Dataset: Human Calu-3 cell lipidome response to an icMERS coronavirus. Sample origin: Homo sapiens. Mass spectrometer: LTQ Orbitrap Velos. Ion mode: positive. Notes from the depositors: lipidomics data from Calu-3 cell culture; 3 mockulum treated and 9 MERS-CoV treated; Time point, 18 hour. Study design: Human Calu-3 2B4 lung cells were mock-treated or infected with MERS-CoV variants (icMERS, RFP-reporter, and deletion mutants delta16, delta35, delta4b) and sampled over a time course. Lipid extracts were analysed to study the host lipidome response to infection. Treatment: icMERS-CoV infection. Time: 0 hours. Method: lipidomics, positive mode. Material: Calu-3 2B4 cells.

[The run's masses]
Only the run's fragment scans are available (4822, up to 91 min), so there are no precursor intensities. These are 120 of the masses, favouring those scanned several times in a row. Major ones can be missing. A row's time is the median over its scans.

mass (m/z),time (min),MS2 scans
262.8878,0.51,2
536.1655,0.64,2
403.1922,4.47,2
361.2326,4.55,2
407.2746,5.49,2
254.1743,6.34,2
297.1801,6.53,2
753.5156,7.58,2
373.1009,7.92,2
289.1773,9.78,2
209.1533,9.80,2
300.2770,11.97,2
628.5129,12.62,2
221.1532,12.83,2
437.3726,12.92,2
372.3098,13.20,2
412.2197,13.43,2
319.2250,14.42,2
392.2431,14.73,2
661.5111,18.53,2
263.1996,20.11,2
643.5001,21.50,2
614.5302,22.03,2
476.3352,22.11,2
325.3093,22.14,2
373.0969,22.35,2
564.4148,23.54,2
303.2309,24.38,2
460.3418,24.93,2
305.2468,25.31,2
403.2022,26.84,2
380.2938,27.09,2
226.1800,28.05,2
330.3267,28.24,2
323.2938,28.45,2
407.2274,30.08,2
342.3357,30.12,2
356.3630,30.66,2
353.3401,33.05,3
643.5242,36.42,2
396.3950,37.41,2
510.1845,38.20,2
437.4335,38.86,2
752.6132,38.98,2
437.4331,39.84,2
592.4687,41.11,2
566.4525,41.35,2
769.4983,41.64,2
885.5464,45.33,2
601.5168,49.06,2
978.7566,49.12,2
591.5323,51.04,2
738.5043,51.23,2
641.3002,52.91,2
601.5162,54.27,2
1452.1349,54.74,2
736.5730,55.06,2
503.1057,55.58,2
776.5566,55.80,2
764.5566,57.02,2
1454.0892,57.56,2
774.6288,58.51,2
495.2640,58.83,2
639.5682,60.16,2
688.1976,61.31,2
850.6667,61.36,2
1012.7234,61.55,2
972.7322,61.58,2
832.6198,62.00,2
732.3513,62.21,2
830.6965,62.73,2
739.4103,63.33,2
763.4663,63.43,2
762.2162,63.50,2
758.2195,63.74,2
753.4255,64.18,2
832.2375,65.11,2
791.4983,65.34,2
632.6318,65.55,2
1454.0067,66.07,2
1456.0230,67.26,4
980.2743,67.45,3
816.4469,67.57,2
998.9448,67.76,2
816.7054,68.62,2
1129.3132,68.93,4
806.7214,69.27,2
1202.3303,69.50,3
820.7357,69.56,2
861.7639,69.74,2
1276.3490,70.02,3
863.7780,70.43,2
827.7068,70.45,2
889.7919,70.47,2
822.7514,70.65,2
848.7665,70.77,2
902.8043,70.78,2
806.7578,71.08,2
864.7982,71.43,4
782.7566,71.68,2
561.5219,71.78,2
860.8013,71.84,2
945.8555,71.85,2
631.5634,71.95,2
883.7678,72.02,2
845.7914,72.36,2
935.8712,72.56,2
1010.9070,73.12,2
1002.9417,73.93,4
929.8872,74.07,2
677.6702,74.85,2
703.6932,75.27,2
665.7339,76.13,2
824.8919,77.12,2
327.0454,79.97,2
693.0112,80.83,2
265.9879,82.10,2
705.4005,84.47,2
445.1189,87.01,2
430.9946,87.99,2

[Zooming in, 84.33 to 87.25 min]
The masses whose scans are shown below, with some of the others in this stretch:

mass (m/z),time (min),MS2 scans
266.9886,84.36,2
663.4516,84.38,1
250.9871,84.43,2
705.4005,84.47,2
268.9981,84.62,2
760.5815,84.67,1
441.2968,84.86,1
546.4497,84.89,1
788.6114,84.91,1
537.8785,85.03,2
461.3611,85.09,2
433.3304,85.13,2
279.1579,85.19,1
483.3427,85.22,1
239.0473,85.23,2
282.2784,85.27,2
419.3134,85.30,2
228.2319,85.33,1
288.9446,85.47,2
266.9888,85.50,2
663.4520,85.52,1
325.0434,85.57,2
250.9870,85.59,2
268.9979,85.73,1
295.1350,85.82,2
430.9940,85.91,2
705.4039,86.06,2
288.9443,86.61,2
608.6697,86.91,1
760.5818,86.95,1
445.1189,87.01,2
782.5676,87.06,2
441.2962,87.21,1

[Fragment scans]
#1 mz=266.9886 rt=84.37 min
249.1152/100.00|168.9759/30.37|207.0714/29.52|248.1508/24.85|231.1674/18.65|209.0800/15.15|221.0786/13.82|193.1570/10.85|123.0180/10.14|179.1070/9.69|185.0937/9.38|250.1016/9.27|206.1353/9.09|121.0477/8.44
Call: Reads as inorganic or metal-containing ion. This scan alone may not settle the call.

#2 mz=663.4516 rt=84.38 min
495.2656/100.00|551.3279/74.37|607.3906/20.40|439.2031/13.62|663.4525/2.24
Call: [M+H]+ of C42H63O4P; best candidate, uncertain: Tris(2,4-di-tert-butylphenyl)phosphate, CC(C)(C)c1ccc(OP(=O)(Oc2ccc(C(C)(C)C)cc2C(C)(C)C)Oc2ccc(C(C)(C)C)cc2C(C)(C)C)c(C(C)(C)C)c1. Class: Organic phosphoric acids and derivatives.
Chance of each structure for C42H63O4P [M+H]+:
  Tris(2,4-di-tert-butylphenyl)phosphate, CC(C)(C)c1ccc(OP(=O)(Oc2ccc(C(C)(C)C)cc2C(C)(C)C)Oc2ccc(C(C)(C)C)cc2C(C)(C)C)c(C(C)(C)C)c1: 0.54
  tris(3,5-ditert-butylphenyl) phosphate, CC(C)(C)c1cc(OP(=O)(Oc2cc(C(C)(C)C)cc(C(C)(C)C)c2)Oc2cc(C(C)(C)C)cc(C(C)(C)C)c2)cc(C(C)(C)C)c1: 0.04
  none of these: 0.42
Annotated peaks:
  m/z 439.2031 C26H32O4P+
  m/z 495.2656 C30H40O4P+
  m/z 551.3279 C34H48O4P+
  m/z 607.3906 C38H56O4P+ (loss of C4H8)
  m/z 663.4525 precursor

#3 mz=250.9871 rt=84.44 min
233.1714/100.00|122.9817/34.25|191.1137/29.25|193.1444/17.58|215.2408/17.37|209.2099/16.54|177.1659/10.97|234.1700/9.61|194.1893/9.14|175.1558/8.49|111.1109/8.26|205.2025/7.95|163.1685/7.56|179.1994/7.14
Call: Reads as inorganic or metal-containing ion. This scan alone may not settle the call.

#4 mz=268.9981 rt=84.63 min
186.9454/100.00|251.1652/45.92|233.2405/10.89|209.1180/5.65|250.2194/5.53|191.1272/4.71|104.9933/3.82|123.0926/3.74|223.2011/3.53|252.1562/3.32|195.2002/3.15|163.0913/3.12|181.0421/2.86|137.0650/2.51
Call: Probably not a sample metabolite as such: salt cluster ion, C6H9O6Na4+. This scan alone may not settle the call.

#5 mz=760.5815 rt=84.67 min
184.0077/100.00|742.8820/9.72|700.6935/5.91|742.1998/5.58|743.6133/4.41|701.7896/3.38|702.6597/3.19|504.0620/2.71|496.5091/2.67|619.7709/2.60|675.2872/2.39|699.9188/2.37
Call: Tentative composition C42H83NO8P+. Class: Glycerophospholipids. This scan alone may not settle the call.

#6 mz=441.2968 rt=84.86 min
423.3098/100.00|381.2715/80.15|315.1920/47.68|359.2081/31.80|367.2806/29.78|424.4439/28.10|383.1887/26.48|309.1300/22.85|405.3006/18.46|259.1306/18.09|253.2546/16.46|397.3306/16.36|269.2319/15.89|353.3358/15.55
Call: Tentative composition C26H42NaO4+. Another ion of the same compound would help confirm this.

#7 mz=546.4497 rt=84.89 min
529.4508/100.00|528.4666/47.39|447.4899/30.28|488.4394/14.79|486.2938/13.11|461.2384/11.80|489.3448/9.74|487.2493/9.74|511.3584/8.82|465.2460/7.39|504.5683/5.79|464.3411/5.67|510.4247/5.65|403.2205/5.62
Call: Tentative composition C34H60NO4+.

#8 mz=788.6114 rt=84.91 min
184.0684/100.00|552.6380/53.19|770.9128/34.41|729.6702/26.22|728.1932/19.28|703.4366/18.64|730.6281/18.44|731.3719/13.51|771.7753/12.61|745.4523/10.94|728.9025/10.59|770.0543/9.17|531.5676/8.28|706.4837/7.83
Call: Tentative composition C44H87NO8P+.

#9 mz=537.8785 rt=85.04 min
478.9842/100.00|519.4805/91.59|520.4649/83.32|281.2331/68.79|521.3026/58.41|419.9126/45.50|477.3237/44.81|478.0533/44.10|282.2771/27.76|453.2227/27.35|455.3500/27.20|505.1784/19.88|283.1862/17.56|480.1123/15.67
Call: Reads as inorganic or metal-containing ion. This scan alone may not settle the call.

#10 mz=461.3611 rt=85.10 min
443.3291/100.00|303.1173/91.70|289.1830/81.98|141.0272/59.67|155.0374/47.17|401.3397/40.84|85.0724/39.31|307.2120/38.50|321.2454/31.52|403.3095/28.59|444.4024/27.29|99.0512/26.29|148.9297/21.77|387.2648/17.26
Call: Tentative composition C29H49O4+. This scan alone may not settle the call. Much of the strong signal is not assigned to this ion.

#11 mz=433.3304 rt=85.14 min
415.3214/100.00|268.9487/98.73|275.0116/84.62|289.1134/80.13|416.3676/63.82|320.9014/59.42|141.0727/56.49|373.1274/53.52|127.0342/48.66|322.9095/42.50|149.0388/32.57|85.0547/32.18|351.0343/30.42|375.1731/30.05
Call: Tentative composition C27H45O4+. Much of the strong signal is not assigned to this ion.

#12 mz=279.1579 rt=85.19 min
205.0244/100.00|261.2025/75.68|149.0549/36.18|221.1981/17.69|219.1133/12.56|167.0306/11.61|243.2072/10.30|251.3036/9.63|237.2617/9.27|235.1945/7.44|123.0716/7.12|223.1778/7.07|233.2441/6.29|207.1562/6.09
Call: Tentative composition C16H23O4+. This scan alone may not settle the call. Much of the strong signal is not assigned to this ion.

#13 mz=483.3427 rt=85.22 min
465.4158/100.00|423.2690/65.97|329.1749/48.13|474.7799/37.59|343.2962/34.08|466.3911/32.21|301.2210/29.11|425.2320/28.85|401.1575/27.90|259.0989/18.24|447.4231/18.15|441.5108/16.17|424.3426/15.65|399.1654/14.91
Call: Tentative composition C29H48NaO4+. Another ion of the same compound would help confirm this.

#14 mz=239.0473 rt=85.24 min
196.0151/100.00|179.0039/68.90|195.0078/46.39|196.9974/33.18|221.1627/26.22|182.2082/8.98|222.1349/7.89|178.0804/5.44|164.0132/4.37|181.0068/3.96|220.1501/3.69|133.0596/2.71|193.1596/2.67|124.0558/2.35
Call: Reads as inorganic or metal-containing ion. This scan alone may not settle the call.

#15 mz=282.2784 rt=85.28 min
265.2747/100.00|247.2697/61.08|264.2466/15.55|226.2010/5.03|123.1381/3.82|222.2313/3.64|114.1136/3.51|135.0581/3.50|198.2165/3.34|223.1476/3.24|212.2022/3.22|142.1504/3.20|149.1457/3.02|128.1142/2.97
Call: Tentative composition C18H36NO+.

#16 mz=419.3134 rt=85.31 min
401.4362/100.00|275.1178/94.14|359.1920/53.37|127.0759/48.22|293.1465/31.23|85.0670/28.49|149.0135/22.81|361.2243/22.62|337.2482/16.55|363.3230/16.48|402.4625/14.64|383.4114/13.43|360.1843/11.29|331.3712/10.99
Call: Tentative composition C26H43O4+. This scan alone may not settle the call. Much of the strong signal is not assigned to this ion.

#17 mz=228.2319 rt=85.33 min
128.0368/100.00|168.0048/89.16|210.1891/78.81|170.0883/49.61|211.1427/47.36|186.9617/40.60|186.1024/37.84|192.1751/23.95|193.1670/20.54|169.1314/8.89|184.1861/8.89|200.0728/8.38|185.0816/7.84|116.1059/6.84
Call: Tentative composition C14H30NO+. This scan alone may not settle the call. Much of the strong signal is not assigned to this ion.

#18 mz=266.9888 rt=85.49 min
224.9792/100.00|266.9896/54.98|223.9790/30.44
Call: Reads as inorganic or metal-containing ion.

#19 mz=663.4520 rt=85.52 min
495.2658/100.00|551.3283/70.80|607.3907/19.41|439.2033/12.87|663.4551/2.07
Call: [M+H]+ of C42H63O4P; best candidate, uncertain: Tris(2,4-di-tert-butylphenyl)phosphate, CC(C)(C)c1ccc(OP(=O)(Oc2ccc(C(C)(C)C)cc2C(C)(C)C)Oc2ccc(C(C)(C)C)cc2C(C)(C)C)c(C(C)(C)C)c1. Class: Organic phosphoric acids and derivatives.
Chance of each structure for C42H63O4P [M+H]+:
  Tris(2,4-di-tert-butylphenyl)phosphate, CC(C)(C)c1ccc(OP(=O)(Oc2ccc(C(C)(C)C)cc2C(C)(C)C)Oc2ccc(C(C)(C)C)cc2C(C)(C)C)c(C(C)(C)C)c1: 0.54
  tris(3,5-ditert-butylphenyl) phosphate, CC(C)(C)c1cc(OP(=O)(Oc2cc(C(C)(C)C)cc(C(C)(C)C)c2)Oc2cc(C(C)(C)C)cc(C(C)(C)C)c2)cc(C(C)(C)C)c1: 0.04
  none of these: 0.42
Annotated peaks:
  m/z 439.2033 C26H32O4P+
  m/z 495.2658 C30H40O4P+
  m/z 551.3283 C34H48O4P+
  m/z 607.3907 C38H56O4P+ (loss of C4H8)
  m/z 663.4551 precursor

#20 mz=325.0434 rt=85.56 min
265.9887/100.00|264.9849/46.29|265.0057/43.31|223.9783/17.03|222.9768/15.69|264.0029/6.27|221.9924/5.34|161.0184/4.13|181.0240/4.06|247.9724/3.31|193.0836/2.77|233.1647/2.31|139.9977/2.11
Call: Probably not a sample metabolite as such: calcium adduct ion, CaC16H15NO2S+.

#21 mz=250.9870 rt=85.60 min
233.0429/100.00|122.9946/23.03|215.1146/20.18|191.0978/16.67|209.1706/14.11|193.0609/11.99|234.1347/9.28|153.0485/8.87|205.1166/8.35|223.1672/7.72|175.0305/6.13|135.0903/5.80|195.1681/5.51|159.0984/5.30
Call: Reads as inorganic or metal-containing ion. This scan alone may not settle the call.

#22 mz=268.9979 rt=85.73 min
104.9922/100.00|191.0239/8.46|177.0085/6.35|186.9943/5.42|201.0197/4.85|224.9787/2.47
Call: Probably not a sample metabolite as such: salt cluster ion, C6H9O6Na4+. This scan alone may not settle the call.

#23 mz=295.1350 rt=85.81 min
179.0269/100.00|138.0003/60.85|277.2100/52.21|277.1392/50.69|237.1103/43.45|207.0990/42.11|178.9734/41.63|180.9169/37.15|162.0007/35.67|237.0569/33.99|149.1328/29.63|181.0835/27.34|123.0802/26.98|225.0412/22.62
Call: Small ions: 149.1328 C11H17+.

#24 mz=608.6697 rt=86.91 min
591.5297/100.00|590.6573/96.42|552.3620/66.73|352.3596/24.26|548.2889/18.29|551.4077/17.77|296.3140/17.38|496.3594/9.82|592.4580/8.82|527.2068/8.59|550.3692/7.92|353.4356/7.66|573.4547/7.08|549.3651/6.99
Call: Tentative composition C41H86NO+. This scan alone may not settle the call.

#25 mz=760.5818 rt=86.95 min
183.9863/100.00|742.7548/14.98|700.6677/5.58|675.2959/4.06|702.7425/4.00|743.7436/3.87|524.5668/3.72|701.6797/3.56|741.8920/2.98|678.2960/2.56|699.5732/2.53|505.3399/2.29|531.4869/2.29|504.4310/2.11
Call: Tentative composition C42H83NO8P+. This scan alone may not settle the call.

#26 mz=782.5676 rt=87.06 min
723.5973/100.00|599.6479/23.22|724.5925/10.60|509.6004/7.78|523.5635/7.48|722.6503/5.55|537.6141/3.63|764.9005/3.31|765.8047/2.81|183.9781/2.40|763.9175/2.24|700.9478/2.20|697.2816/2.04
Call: Ion formula C42H82NNaO8P+; adduct and structure open. This scan alone may not settle the call.

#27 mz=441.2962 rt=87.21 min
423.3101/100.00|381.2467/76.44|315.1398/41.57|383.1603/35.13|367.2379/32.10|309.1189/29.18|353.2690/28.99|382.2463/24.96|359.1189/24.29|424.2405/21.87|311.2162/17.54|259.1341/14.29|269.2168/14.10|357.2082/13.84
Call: Tentative composition C26H42NaO4+. Another ion of the same compound would help confirm this.

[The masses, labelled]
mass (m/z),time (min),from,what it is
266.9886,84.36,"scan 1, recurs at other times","probably an inorganic or metal-containing ion (perhaps background, or a peak's tail)"
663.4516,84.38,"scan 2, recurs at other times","tentatively Tris(2,4-di-tert-butylphenyl)phosphate, C42H63O4P [M+H]+, usually a lab contaminant (perhaps background, or a peak's tail)"
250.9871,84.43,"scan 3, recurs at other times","probably an inorganic or metal-containing ion (perhaps background, or a peak's tail)"
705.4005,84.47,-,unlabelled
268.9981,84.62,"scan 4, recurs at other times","probably a salt cluster ion (perhaps background, or a peak's tail)"
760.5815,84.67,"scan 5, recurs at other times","tentatively C42H83NO8P+ (perhaps background, or a peak's tail)"
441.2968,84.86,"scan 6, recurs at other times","tentatively C26H42NaO4+ (perhaps background, or a peak's tail)"
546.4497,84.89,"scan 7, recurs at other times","tentatively C34H60NO4+ (perhaps background, or a peak's tail)"
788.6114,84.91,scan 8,tentatively C44H87NO8P+
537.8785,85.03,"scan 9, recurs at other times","probably an inorganic or metal-containing ion (perhaps background, or a peak's tail)"
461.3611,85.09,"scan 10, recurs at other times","tentatively C29H49O4+ (the spectrum may be mixed) (perhaps background, or a peak's tail)"
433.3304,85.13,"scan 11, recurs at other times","tentatively C27H45O4+ (the spectrum may be mixed) (perhaps background, or a peak's tail)"
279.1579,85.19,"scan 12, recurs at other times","tentatively C16H23O4+ (the spectrum may be mixed) (perhaps background, or a peak's tail)"
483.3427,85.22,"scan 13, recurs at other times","tentatively C29H48NaO4+ (perhaps background, or a peak's tail)"
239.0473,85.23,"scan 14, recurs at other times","probably an inorganic or metal-containing ion (perhaps background, or a peak's tail)"
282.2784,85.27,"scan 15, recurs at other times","tentatively C18H36NO+ (perhaps background, or a peak's tail)"
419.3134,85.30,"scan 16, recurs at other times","tentatively C26H43O4+ (the spectrum may be mixed) (perhaps background, or a peak's tail)"
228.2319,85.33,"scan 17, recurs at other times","tentatively C14H30NO+ (the spectrum may be mixed) (perhaps background, or a peak's tail)"
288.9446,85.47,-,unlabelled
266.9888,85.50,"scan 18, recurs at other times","probably an inorganic or metal-containing ion (perhaps background, or a peak's tail)"
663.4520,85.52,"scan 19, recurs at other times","tentatively Tris(2,4-di-tert-butylphenyl)phosphate, C42H63O4P [M+H]+, usually a lab contaminant (perhaps background, or a peak's tail)"
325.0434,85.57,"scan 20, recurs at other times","probably a calcium adduct ion (perhaps background, or a peak's tail)"
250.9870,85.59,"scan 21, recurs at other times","probably an inorganic or metal-containing ion (perhaps background, or a peak's tail)"
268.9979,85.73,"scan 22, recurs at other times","probably a salt cluster ion (perhaps background, or a peak's tail)"
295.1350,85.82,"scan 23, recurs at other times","unlabelled (perhaps background, or a peak's tail)"
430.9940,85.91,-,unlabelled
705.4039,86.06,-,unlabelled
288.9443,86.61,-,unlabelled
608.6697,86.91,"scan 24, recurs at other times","tentatively C41H86NO+ (perhaps background, or a peak's tail)"
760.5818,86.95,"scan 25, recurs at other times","tentatively C42H83NO8P+ (perhaps background, or a peak's tail)"
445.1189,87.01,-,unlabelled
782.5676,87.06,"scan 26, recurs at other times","probably C42H82NNaO8P+ (perhaps background, or a peak's tail)"
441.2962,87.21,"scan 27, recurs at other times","tentatively C26H42NaO4+ (perhaps background, or a peak's tail)"